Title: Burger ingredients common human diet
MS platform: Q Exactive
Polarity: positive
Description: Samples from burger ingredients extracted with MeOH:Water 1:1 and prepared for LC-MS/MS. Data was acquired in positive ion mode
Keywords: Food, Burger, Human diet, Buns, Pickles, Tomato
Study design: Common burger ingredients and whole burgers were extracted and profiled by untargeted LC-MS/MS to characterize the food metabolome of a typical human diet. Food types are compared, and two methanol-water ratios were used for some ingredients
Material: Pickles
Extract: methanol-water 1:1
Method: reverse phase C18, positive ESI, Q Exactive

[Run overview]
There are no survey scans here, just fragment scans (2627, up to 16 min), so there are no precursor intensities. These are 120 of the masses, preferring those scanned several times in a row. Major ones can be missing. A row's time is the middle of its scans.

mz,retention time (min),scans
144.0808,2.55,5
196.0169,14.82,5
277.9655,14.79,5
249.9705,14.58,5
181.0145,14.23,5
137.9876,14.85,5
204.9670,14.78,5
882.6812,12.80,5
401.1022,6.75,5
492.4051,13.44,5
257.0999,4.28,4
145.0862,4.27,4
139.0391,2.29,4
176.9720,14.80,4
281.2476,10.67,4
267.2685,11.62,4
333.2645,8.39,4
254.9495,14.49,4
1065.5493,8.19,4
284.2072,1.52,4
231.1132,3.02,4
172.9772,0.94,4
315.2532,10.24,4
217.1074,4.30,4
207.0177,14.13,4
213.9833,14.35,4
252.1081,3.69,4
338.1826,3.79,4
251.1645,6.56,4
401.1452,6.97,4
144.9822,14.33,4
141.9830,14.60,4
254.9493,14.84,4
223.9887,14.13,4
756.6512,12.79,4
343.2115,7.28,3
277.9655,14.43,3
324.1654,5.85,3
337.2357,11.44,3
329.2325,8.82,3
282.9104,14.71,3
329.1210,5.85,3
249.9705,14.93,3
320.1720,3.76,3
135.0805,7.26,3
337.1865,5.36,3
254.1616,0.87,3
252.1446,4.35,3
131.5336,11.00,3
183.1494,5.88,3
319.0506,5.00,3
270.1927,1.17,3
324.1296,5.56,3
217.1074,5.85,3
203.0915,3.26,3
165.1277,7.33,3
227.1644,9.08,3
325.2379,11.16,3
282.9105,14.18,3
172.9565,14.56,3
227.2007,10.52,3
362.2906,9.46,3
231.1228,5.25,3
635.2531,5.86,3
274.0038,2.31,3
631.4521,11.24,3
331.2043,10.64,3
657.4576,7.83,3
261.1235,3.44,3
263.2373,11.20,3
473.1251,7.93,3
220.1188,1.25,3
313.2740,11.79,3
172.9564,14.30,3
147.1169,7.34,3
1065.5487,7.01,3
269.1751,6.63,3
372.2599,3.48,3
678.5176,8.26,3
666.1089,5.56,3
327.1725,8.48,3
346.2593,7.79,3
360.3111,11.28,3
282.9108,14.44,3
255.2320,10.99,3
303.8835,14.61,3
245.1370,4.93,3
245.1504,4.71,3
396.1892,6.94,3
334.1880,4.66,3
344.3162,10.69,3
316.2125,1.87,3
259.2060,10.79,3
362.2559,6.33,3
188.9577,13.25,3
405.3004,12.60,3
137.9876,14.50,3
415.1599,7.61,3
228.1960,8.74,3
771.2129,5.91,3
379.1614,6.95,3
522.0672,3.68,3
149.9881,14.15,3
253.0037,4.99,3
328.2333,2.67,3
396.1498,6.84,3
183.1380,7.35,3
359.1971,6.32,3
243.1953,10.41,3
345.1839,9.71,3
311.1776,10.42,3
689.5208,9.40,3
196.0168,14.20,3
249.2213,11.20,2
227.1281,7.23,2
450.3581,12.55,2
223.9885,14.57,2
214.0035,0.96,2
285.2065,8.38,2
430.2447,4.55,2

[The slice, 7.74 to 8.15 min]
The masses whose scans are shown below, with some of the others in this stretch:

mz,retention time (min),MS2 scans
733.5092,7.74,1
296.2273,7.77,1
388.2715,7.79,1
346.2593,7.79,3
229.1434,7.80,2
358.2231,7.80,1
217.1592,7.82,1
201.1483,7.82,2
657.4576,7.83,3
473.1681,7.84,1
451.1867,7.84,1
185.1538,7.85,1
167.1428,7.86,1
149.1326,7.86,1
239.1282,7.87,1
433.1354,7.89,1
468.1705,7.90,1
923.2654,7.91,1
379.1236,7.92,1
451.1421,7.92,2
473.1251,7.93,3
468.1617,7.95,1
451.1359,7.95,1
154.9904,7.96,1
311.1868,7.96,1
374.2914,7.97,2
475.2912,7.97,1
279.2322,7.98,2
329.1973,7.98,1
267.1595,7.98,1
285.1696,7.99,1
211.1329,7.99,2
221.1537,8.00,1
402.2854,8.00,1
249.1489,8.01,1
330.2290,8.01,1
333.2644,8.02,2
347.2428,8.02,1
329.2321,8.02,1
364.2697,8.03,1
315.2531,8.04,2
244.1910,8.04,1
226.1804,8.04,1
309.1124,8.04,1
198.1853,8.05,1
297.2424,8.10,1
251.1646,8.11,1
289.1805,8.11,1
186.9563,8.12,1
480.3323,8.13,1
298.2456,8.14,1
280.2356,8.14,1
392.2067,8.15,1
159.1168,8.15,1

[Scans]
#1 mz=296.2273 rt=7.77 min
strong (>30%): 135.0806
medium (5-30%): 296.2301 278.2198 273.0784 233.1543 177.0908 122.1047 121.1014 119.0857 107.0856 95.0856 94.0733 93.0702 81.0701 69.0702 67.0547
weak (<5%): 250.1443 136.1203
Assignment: Fragments with one fitting formula: 95.0856 C7H11+, 93.0702 C7H9+, 81.0701 C6H9+, 69.0702 C5H9+, 67.0547 C5H7+.

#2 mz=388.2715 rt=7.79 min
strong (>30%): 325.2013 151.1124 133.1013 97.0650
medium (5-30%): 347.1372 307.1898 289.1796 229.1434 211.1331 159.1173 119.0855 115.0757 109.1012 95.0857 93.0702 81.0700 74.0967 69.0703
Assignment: Fragments with one fitting formula: 159.1173 C12H15+, 151.1124 C10H15O+, 119.0855 C9H11+, 115.0757 C6H11O2+, 109.1012 C8H13+, 97.0650 C6H9O+, 95.0857 C7H11+, 93.0702 C7H9+, 81.0700 C6H9+, 74.0967 C4H12N+, 69.0703 C5H9+. Candidate ion formulas, none certain: C21H42NOS2+ 0.09.

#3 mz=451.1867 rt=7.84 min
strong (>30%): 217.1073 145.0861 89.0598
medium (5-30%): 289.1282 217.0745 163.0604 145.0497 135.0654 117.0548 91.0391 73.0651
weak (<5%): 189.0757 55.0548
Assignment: Fragments with one fitting formula: 163.0604 C6H11O5+, 145.0861 C7H13O3+, 145.0497 C6H9O4+, 135.0654 C5H11O4+, 117.0548 C5H9O3+, 91.0391 C3H7O3+, 89.0598 C4H9O2+, 73.0651 C4H9O+.

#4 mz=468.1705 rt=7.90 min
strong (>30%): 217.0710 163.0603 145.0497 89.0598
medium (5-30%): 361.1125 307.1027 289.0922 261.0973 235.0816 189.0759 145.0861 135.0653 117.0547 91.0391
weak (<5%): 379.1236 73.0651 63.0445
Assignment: Candidate ion formulas, none certain: C18H30NO13+ 0.63. If C18H30NO13+: assigned ions: 379.1236 C15H23O11+, 361.1125 C15H21O10+, 307.1027 C12H19O9+, 289.0922 C12H17O8+, 261.0973 C11H17O7+, 235.0816 C9H15O7+, 217.0710 C9H13O6+, 189.0759 C8H13O5+, 163.0603 C6H11O5+, 145.0861 C7H13O3+, 145.0497 C6H9O4+, 135.0653 C5H11O4+, 117.0547 C5H9O3+, 91.0391 C3H7O3+, 89.0598 C4H9O2+.

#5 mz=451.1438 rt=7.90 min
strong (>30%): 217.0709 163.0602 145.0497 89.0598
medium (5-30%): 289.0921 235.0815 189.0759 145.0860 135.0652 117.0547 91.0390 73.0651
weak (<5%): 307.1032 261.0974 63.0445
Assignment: Best ion formula, uncertain: C18H27O13+. Another ion of the same compound would help confirm this.
Peak formulas, by exact mass: 289.0921 C12H17O8+ | 235.0815 C9H15O7+ | 217.0709 C9H13O6+ | 189.0759 C8H13O5+ | 163.0602 C6H11O5+ | 145.0860 C7H13O3+ | 145.0497 C6H9O4+ | 135.0652 C5H11O4+ | 117.0547 C5H9O3+ | 91.0390 C3H7O3+ | 89.0598 C4H9O2+ | 73.0651 C4H9O+

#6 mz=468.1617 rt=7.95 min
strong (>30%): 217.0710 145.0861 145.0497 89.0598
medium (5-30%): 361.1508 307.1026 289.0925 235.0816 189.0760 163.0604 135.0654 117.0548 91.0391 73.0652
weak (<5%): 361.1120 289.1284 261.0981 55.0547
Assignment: Fragments with one fitting formula: 163.0604 C6H11O5+, 145.0861 C7H13O3+, 145.0497 C6H9O4+, 135.0654 C5H11O4+, 117.0548 C5H9O3+, 91.0391 C3H7O3+, 89.0598 C4H9O2+, 73.0652 C4H9O+.

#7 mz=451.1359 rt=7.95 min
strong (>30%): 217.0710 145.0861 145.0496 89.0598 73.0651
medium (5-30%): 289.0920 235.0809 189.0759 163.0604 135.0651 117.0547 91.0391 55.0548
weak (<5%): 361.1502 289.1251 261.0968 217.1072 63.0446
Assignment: Fragments with one fitting formula: 163.0604 C6H11O5+, 145.0861 C7H13O3+, 145.0496 C6H9O4+, 117.0547 C5H9O3+, 91.0391 C3H7O3+, 89.0598 C4H9O2+, 73.0651 C4H9O+, 55.0548 C4H7+. Candidate ion formulas, none certain: C20H23N2O10+ 0.30.

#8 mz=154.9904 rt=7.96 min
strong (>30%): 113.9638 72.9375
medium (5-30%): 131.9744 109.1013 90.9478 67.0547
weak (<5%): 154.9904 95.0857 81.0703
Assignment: Reads as inorganic or metal-containing ion.

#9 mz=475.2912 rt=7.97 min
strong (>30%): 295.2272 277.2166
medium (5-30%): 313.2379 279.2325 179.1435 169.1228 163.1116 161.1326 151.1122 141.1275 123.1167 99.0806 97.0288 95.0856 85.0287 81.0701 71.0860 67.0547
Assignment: Best ion formula, uncertain: C24H43O9+.
Peak formulas, by exact mass: 313.2379 C18H33O4+ | 295.2272 C18H31O3+ | 279.2325 C18H31O2+ | 277.2166 C18H29O2+ | 179.1435 C12H19O+ | 169.1228 C10H17O2+ | 163.1116 C11H15O+ | 161.1326 C12H17+ | 151.1122 C10H15O+ | 141.1275 C9H17O+ | 123.1167 C9H15+ | 99.0806 C6H11O+ | 97.0288 C5H5O2+ | 95.0856 C7H11+ | 85.0287 C4H5O2+ | 81.0701 C6H9+ | 71.0860 C5H11+ | 67.0547 C5H7+

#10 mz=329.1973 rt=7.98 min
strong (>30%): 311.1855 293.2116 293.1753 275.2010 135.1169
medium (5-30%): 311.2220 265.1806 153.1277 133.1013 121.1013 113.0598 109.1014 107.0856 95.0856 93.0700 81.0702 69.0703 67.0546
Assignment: The ion is C17H29O6+.
Peak formulas, by exact mass: 311.1855 C17H27O5+ loss of H2O | 293.1753 C17H25O4+ loss of 2 H2O | 265.1806 C16H25O3+ loss of CH2O2 + H2O | 153.1277 C10H17O+ | 113.0598 C6H9O2+ | 109.1014 C8H13+ | 107.0856 C8H11+ | 95.0856 C7H11+ | 93.0700 C7H9+ | 81.0702 C6H9+ | 69.0703 C5H9+ | 67.0546 C5H7+

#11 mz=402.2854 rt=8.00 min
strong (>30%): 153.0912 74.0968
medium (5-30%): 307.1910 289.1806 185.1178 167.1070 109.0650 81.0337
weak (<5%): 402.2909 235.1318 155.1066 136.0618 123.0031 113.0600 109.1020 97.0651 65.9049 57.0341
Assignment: Candidate ion formulas, none certain: C21H40NO6+ 0.87. If C21H40NO6+: assigned product ions: 307.1910 C18H27O4+, 289.1806 C18H25O3+, 185.1178 C10H17O3+, 167.1070 C10H15O2+, 153.0912 C9H13O2+, 109.0650 C7H9O+, 81.0337 C5H5O+, 74.0968 C4H12N+.

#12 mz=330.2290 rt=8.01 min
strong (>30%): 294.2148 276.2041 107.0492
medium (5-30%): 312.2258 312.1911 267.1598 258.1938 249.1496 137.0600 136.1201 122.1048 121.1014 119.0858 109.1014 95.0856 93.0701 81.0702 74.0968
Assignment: Fragments with one fitting formula: 119.0858 C9H11+, 109.1014 C8H13+, 107.0492 C7H7O+, 95.0856 C7H11+, 93.0701 C7H9+, 81.0702 C6H9+, 74.0968 C4H12N+.

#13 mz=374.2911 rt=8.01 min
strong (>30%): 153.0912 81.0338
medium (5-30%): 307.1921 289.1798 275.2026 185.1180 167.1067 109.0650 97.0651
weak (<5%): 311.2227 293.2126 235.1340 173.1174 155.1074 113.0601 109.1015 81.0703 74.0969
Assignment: Best ion formula, uncertain: C20H40NO5+. This scan alone may not settle the call.
Peak formulas, by exact mass: 293.2126 C18H29O3+ | 185.1180 C10H17O3+ | 167.1067 C10H15O2+ | 153.0912 C9H13O2+ | 113.0601 C6H9O2+ | 109.1015 C8H13+ | 109.0650 C7H9O+ | 97.0651 C6H9O+ | 81.0338 C5H5O+ | 74.0969 C4H12N+

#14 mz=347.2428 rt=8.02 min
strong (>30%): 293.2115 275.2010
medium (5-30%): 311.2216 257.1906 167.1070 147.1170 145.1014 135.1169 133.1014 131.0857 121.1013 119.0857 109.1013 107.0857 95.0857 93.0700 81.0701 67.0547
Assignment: Ion C18H35O6+, likely [M+H]+ of C18H34O6; structure open. Class: Fatty Acyls.
Peak formulas, by exact mass: 311.2216 C18H31O4+ loss of 2 H2O | 293.2115 C18H29O3+ loss of 3 H2O | 275.2010 C18H27O2+ | 257.1906 C18H25O+ | 167.1070 C10H15O2+ | 147.1170 C11H15+ | 145.1014 C11H13+ | 131.0857 C10H11+ | 119.0857 C9H11+ | 109.1013 C8H13+ | 107.0857 C8H11+ | 95.0857 C7H11+ | 93.0700 C7H9+ | 81.0701 C6H9+ | 67.0547 C5H7+

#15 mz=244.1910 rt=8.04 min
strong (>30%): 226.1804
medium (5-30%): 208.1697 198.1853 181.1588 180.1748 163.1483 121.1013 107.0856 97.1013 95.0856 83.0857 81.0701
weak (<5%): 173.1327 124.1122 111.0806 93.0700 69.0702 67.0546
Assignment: Ion C13H26NO3+, likely [M+H]+ of C13H25NO3; structure open. Class: Fatty Acyls.
Ranked candidates for C13H25NO3 [M+H]+: 13-amino-13-oxotridecanoic acid, NC(=O)CCCCCCCCCCCC(=O)O (in silico) 0.21 | not listed 0.79
Peak formulas, by exact mass: 226.1804 C13H24NO2+ loss of H2O | 208.1697 C13H22NO+ loss of 2 H2O | 198.1853 C12H24NO+ loss of CH2O2 | 181.1588 C12H21O+ loss of CH5NO2 | 180.1748 C12H22N+ loss of CH2O2 + H2O | 173.1327 C13H17+ | 163.1483 C12H19+ | 107.0856 C8H11+ | 97.1013 C7H13+ | 95.0856 C7H11+ | 83.0857 C6H11+ | 81.0701 C6H9+

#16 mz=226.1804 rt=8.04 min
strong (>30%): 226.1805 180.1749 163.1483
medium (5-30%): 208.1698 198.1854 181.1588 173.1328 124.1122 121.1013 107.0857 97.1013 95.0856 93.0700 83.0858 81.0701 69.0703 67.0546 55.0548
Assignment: Appears at about the same time as scan 15, and the two masses fit one molecule, C13H25NO3, as [M+H]+ there and [M+H-H2O]+ here. That would make the ion C13H24NO2+.
Peak formulas, by exact mass: 226.1805 precursor | 181.1588 C12H21O+ loss of CH3NO | 180.1749 C12H22N+ loss of CH2O2 | 163.1483 C12H19+ loss of CH5NO2 | 124.1122 C8H14N+ | 107.0857 C8H11+ | 97.1013 C7H13+ | 95.0856 C7H11+ | 93.0700 C7H9+ | 83.0858 C6H11+ | 81.0701 C6H9+ | 69.0703 C5H9+ | 67.0546 C5H7+ | 55.0548 C4H7+

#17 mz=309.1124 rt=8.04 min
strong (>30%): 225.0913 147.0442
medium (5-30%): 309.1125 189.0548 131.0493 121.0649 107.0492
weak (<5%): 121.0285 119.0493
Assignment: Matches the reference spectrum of Bisdemethoxycurcumin. Formula C19H16O4, ion [M+H]+, structure O=C(C=Cc1ccc(O)cc1)CC(=O)C=Cc1ccc(O)cc1. The isomer 5-hydroxy-1,7-bis(4-hydroxyphenyl)hepta-1,4,6-trien-3-one (O=C(C=Cc1ccc(O)cc1)C=C(O)C=Cc1ccc(O)cc1) fits about as well.
Peak formulas, by exact mass: 309.1125 precursor | 225.0913 C15H13O2+ loss of C4H4O2 | 189.0548 C11H9O3+ | 147.0442 C9H7O2+ | 131.0493 C9H7O+ | 121.0649 C8H9O+ | 121.0285 C7H5O2+ | 119.0493 C8H7O+ | 107.0492 C7H7O+

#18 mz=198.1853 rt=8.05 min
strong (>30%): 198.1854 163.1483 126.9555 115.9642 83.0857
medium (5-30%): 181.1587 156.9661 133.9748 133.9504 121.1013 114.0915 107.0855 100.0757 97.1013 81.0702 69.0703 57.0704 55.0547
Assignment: Best ion formula, uncertain: C12H24NO+.
Peak formulas, by exact mass: 198.1854 precursor | 181.1587 C12H21O+ loss of NH3 | 163.1483 C12H19+ loss of H2O + NH3 | 114.0915 C6H12NO+ loss of C6H12 | 107.0855 C8H11+ | 100.0757 C5H10NO+ loss of C7H14 | 97.1013 C7H13+ | 83.0857 C6H11+ | 81.0702 C6H9+ | 69.0703 C5H9+ | 57.0704 C4H9+ | 55.0547 C4H7+

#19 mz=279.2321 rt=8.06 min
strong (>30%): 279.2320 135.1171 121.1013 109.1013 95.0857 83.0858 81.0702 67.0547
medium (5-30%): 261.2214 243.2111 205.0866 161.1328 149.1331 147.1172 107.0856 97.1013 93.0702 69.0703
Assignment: The ion is C18H31O2+.
Peak formulas, by exact mass: 279.2320 precursor | 261.2214 C18H29O+ loss of H2O | 243.2111 C18H27+ loss of 2 H2O | 161.1328 C12H17+ | 149.1331 C11H17+ | 147.1172 C11H15+ | 109.1013 C8H13+ | 107.0856 C8H11+ | 97.1013 C7H13+ | 95.0857 C7H11+ | 93.0702 C7H9+ | 83.0858 C6H11+ | 81.0702 C6H9+ | 69.0703 C5H9+ | 67.0547 C5H7+

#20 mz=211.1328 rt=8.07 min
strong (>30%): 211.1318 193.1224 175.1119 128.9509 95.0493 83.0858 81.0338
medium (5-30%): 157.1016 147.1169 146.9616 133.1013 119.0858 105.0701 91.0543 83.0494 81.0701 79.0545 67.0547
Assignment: Ion C12H19O3+, likely [M+H]+ of C12H18O3; structure open.
Ranked candidates for C12H18O3 [M+H]+: 2-furan-octanoic acid, O=C(O)CCCCCCCc1ccco1 0.29 | not listed 0.71
Peak formulas, by exact mass: 211.1318 precursor | 193.1224 C12H17O2+ loss of H2O | 175.1119 C12H15O+ loss of 2 H2O | 157.1016 C12H13+ loss of 3 H2O | 147.1169 C11H15+ loss of CH2O2 + H2O | 119.0858 C9H11+ loss of C3H8O3 | 105.0701 C8H9+ | 95.0493 C6H7O+ | 91.0543 C7H7+ | 83.0858 C6H11+ | 83.0494 C5H7O+ | 81.0701 C6H9+ | 81.0338 C5H5O+ | 79.0545 C6H7+ | 67.0547 C5H7+

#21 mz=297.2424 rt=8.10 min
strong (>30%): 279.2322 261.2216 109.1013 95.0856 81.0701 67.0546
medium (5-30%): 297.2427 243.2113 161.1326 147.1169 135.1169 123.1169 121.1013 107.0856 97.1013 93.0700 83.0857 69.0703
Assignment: The ion is C18H33O3+.
Peak formulas, by exact mass: 297.2427 precursor | 279.2322 C18H31O2+ loss of H2O | 261.2216 C18H29O+ loss of 2 H2O | 243.2113 C18H27+ loss of 3 H2O | 161.1326 C12H17+ | 147.1169 C11H15+ | 123.1169 C9H15+ | 109.1013 C8H13+ | 107.0856 C8H11+ | 97.1013 C7H13+ | 95.0856 C7H11+ | 93.0700 C7H9+ | 83.0857 C6H11+ | 81.0701 C6H9+ | 69.0703 C5H9+ | 67.0546 C5H7+

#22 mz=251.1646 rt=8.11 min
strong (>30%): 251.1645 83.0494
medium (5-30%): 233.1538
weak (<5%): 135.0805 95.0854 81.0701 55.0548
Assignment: The ion is C15H23O3+.
Peak formulas, by exact mass: 251.1645 precursor | 233.1538 C15H21O2+ loss of H2O | 83.0494 C5H7O+

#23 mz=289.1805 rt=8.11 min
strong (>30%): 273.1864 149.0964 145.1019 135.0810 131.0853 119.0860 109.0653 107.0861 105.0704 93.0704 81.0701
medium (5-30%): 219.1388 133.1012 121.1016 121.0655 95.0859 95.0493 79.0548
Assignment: The ion is C18H25O3+.
Peak formulas, by exact mass: 219.1388 C14H19O2+ loss of C4H6O | 149.0964 C10H13O+ | 145.1019 C11H13+ | 135.0810 C9H11O+ | 131.0853 C10H11+ | 121.0655 C8H9O+ | 119.0860 C9H11+ | 109.0653 C7H9O+ | 107.0861 C8H11+ | 105.0704 C8H9+ | 95.0859 C7H11+ | 95.0493 C6H7O+ | 93.0704 C7H9+ | 81.0701 C6H9+ | 79.0548 C6H7+

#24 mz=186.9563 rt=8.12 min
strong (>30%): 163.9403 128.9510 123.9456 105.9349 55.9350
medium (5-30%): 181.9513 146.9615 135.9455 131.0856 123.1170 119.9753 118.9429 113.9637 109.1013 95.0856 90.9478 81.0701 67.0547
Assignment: Reads as inorganic or metal-containing ion.

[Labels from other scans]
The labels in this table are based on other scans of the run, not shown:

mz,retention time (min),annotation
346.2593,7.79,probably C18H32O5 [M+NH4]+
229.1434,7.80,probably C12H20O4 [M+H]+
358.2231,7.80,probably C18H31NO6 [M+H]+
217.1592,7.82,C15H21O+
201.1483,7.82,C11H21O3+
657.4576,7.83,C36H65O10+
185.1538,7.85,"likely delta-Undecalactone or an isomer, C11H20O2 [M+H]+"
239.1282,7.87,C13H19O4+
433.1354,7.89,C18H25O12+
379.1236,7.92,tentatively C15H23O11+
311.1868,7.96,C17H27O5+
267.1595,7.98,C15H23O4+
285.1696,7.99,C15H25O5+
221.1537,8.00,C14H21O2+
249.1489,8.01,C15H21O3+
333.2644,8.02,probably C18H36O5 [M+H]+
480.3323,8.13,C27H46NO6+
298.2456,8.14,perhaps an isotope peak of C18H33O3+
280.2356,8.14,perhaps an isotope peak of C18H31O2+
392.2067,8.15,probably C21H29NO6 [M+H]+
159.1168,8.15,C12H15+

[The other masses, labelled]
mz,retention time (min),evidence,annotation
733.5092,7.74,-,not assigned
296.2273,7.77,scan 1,not assigned
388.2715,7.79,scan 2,not assigned
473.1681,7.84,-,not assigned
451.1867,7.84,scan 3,not assigned
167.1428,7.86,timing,probably [M+H-H2O]+ of the molecule that gives 185.1538 (likely delta-Undecalactone or an isomer)
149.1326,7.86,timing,probably [M+H-2H2O]+ of the molecule that gives 185.1538 (likely delta-Undecalactone or an isomer)
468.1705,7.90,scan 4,not assigned
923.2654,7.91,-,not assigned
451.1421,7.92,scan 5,tentatively C18H27O13+
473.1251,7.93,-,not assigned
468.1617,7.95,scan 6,not assigned
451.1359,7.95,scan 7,not assigned
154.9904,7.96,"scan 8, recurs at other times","probably an inorganic or metal-containing ion (perhaps background, or a peak's tail)"
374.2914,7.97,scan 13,tentatively C20H40NO5+
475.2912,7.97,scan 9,tentatively C24H43O9+
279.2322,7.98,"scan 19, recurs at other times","C18H31O2+ (perhaps background, or a peak's tail)"
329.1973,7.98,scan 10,C17H29O6+
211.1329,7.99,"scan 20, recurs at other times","probably C12H18O3 [M+H]+ (perhaps background, or a peak's tail)"
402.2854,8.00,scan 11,not assigned
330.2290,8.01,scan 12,not assigned
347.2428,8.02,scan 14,probably C18H34O6 [M+H]+
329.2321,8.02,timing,probably [M+H-H2O]+ of the molecule that gives 347.2428 (C18H34O6)
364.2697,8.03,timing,probably [M+NH4]+ of the molecule that gives 347.2428 (C18H34O6)
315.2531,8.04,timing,probably [M+H-H2O]+ of the molecule that gives 333.2644 (C18H36O5)
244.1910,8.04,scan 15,probably C13H25NO3 [M+H]+
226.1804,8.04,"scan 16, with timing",probably [M+H-H2O]+ of the molecule that gives 244.1910 (C13H25NO3)
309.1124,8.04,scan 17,"putatively Bisdemethoxycurcumin or an isomer, C19H16O4 [M+H]+"
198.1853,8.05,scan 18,tentatively C12H24NO+
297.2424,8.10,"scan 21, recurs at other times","C18H33O3+ (perhaps background, or a peak's tail)"
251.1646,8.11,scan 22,C15H23O3+
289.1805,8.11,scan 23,C18H25O3+
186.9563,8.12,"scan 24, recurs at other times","probably an inorganic or metal-containing ion (perhaps background, or a peak's tail)"

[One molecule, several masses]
- At 7.85 min, 3 masses probably come from one molecule, likely delta-Undecalactone or an isomer (C11H20O2): 185.1538 [M+H]+, 167.1428 [M+H-H2O]+ and 149.1326 [M+H-2H2O]+.
- At 8.02 min, 2 masses probably come from one molecule, C18H36O5: 333.2644 [M+H]+ and 315.2531 [M+H-H2O]+.
- At 8.02 min, 3 masses probably come from one molecule, C18H34O6: 347.2428 [M+H]+, 364.2697 [M+NH4]+ and 329.2321 [M+H-H2O]+.
- At 8.04 min, 2 masses probably come from one molecule, C13H25NO3: 244.1910 [M+H]+ and 226.1804 [M+H-H2O]+.